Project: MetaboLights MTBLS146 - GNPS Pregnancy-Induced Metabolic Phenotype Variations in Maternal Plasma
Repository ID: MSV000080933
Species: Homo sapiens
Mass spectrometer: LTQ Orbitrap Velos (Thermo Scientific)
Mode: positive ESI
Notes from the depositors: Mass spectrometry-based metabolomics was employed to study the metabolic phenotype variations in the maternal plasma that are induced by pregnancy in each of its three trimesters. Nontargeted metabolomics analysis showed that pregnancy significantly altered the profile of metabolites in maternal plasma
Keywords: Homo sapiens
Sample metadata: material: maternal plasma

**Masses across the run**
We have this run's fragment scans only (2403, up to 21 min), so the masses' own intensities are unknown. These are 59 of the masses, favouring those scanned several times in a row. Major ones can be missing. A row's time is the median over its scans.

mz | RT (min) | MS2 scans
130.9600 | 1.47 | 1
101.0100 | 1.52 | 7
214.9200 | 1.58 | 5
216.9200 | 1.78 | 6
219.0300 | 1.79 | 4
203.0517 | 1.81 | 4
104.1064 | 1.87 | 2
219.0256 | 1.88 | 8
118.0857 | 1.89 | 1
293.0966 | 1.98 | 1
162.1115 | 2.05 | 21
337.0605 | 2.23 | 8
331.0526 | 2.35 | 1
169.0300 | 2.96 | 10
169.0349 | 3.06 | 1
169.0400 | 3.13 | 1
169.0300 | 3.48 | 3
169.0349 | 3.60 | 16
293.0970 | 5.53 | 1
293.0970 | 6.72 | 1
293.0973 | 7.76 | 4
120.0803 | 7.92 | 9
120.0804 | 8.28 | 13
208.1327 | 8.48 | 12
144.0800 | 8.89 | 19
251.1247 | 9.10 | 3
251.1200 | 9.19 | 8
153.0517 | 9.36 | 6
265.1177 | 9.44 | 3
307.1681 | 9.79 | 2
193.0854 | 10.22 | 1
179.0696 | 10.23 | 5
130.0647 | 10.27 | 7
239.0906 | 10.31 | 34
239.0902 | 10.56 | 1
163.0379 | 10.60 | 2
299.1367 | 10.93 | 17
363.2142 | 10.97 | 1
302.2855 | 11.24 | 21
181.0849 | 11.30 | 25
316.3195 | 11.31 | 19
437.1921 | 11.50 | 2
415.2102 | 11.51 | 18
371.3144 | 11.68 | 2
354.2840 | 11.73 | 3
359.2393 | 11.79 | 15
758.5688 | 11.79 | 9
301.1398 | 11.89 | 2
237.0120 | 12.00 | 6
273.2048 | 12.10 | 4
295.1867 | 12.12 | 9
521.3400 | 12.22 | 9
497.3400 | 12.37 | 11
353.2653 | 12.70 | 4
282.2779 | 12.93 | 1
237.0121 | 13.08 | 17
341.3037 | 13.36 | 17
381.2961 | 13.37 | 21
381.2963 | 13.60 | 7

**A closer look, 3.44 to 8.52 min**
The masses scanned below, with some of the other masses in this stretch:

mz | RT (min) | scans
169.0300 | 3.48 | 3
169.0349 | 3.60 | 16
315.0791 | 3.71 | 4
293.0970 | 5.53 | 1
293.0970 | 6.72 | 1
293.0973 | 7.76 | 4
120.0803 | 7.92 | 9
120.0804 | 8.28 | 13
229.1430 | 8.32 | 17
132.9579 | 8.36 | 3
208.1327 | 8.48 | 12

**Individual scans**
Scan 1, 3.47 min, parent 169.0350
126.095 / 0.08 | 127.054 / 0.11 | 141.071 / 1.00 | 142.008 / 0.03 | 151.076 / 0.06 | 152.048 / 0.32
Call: The ion is C5H5N4O3+. This scan alone may not settle the call. Some main peaks are unassigned, so the spectrum may be mixed.

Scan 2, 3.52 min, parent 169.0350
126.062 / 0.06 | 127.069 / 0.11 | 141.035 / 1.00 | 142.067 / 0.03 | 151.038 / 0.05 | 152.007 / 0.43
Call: Ion formula probably C5H5N4O3+. This scan alone may not settle the call. Some main peaks are unassigned, so the spectrum may be mixed.

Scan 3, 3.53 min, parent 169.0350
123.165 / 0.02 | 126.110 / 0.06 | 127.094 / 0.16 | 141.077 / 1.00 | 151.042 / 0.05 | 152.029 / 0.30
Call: Ion formula probably C5H5N4O3+. This scan alone may not settle the call. Some main peaks are unassigned, so the spectrum may be mixed.

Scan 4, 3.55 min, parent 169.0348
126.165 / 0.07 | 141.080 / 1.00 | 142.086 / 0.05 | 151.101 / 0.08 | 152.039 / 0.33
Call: The ion is C5H5N4O3+. This scan alone may not settle the call. Some main peaks are unassigned, so the spectrum may be mixed.

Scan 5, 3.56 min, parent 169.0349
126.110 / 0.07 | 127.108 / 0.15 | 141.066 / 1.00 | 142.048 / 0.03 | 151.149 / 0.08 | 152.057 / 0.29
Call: The ion is C5H5N4O3+. This scan alone may not settle the call. Some main peaks are unassigned, so the spectrum may be mixed.

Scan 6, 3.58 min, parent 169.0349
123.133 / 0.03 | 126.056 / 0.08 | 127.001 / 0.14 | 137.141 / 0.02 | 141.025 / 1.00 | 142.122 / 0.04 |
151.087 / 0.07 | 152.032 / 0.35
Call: Ion formula probably C5H5N4O3+. This scan alone may not settle the call. Some main peaks are unassigned, so the spectrum may be mixed.

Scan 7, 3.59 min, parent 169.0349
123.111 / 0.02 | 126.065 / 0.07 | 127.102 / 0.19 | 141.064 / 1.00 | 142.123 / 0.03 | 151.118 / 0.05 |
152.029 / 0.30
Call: Ion formula probably C5H5N4O3+. This scan alone may not settle the call. Some main peaks are unassigned, so the spectrum may be mixed.

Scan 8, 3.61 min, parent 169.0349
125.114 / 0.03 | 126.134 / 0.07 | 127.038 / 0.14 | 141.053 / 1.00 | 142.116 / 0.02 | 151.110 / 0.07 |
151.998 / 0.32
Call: Ion formula probably C5H5N4O3+. This scan alone may not settle the call. Some main peaks are unassigned, so the spectrum may be mixed.

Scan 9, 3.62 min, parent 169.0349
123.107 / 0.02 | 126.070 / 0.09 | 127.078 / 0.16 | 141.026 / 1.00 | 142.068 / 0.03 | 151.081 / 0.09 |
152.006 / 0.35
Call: Ion formula probably C5H5N4O3+. This scan alone may not settle the call. Some main peaks are unassigned, so the spectrum may be mixed.

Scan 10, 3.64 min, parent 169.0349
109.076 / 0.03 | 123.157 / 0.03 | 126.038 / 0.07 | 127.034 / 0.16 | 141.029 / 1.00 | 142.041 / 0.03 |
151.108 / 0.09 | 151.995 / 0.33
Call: Ion formula probably C5H5N4O3+. This scan alone may not settle the call.

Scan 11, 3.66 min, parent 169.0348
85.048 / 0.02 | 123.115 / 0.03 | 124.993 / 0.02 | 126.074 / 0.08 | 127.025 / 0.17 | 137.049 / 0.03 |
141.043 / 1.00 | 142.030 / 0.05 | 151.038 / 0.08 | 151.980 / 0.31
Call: Ion formula probably C5H5N4O3+.

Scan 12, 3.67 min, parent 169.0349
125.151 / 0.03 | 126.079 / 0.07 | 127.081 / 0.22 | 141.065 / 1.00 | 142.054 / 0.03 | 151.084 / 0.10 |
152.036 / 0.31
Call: The ion is C5H5N4O3+. This scan alone may not settle the call. Some main peaks are unassigned, so the spectrum may be mixed.

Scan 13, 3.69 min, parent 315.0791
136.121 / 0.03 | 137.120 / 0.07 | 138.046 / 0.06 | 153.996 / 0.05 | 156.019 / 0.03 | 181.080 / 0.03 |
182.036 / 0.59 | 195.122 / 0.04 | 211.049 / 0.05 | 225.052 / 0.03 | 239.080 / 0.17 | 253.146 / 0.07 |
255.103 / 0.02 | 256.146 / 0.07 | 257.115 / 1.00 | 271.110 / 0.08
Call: Ion formula probably C10H16N2NaO8+. This scan alone may not settle the call. Some main peaks are unassigned, so the spectrum may be mixed.

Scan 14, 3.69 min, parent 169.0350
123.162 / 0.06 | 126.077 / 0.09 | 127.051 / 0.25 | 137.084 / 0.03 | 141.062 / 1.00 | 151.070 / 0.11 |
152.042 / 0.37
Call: The ion is C5H5N4O3+. This scan alone may not settle the call. Some main peaks are unassigned, so the spectrum may be mixed.

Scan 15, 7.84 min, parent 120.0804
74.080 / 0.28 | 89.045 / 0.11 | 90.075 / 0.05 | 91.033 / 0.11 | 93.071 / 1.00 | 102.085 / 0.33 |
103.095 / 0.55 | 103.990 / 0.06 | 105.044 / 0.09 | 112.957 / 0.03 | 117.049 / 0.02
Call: Ion formula probably C8H10N+. This scan alone may not settle the call. Some main peaks are unassigned, so the spectrum may be mixed.

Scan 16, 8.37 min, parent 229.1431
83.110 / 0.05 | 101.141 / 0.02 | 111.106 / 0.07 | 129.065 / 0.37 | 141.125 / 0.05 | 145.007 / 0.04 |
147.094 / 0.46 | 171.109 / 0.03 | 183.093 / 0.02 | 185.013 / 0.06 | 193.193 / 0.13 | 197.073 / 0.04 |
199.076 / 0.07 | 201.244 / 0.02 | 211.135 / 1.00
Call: Ion formula probably C12H21O4+. This scan alone may not settle the call.
Peaks: 211.135: C12H19O3+

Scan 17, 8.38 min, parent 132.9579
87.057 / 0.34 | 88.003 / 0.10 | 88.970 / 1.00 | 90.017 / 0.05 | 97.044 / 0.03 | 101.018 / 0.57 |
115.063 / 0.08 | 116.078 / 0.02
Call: Reads as inorganic or metal-containing ion. This scan alone may not settle the call.

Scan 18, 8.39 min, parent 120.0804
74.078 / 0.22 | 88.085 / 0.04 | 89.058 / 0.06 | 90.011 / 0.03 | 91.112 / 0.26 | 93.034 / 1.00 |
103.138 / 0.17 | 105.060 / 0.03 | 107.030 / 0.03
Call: Ion formula probably C8H10N+. This scan alone may not settle the call. Some main peaks are unassigned, so the spectrum may be mixed.

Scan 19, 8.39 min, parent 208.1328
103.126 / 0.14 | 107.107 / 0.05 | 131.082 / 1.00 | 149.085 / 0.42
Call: Ion formula probably C12H18NO2+. This scan alone may not settle the call. Some main peaks are unassigned, so the spectrum may be mixed.

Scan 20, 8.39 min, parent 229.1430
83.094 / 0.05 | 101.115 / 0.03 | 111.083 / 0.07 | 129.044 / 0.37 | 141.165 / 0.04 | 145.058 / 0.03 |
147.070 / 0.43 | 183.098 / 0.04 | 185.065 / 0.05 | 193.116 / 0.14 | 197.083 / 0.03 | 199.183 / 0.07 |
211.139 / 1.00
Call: The ion is C12H21O4+. This scan alone may not settle the call. Some main peaks are unassigned, so the spectrum may be mixed.

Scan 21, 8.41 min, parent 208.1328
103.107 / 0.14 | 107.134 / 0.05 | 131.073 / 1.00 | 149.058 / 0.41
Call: Ion formula probably C12H18NO2+. This scan alone may not settle the call.

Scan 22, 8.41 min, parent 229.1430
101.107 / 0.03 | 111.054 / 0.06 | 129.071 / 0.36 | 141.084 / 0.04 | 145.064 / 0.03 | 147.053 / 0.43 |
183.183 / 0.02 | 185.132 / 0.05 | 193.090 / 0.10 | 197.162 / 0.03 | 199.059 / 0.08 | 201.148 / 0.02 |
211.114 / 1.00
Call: Ion formula probably C12H21O4+. This scan alone may not settle the call. Some main peaks are unassigned, so the spectrum may be mixed.

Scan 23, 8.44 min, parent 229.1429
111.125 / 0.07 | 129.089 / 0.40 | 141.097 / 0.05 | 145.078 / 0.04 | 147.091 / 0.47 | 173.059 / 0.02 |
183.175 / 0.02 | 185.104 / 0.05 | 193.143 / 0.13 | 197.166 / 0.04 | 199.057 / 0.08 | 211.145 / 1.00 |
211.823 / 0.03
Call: Ion formula probably C12H21O4+. This scan alone may not settle the call. Some main peaks are unassigned, so the spectrum may be mixed.

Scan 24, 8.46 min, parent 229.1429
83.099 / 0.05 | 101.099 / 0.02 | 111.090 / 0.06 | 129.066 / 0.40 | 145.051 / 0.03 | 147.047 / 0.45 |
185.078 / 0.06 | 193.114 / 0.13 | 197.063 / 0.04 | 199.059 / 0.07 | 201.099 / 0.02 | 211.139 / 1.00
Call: Ion formula probably C12H21O4+. This scan alone may not settle the call. Some main peaks are unassigned, so the spectrum may be mixed.

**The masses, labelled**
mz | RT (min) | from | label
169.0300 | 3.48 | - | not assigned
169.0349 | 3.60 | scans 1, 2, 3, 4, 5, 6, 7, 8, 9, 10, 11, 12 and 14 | probably C5H5N4O3+ (the spectrum may be mixed)
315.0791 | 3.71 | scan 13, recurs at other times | tentatively C10H16N2NaO8+ (the spectrum may be mixed) (perhaps background, or a peak's tail)
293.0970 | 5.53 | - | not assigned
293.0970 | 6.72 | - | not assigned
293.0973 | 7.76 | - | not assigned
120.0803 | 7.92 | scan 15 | tentatively C8H10N+ (the spectrum may be mixed)
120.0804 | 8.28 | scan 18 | tentatively C8H10N+ (the spectrum may be mixed)
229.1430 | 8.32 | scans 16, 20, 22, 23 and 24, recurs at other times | tentatively C12H21O4+ (perhaps background, or a peak's tail)
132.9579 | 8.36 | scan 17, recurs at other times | probably an inorganic or metal-containing ion (perhaps background, or a peak's tail)
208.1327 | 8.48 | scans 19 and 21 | tentatively C12H18NO2+ (the spectrum may be mixed)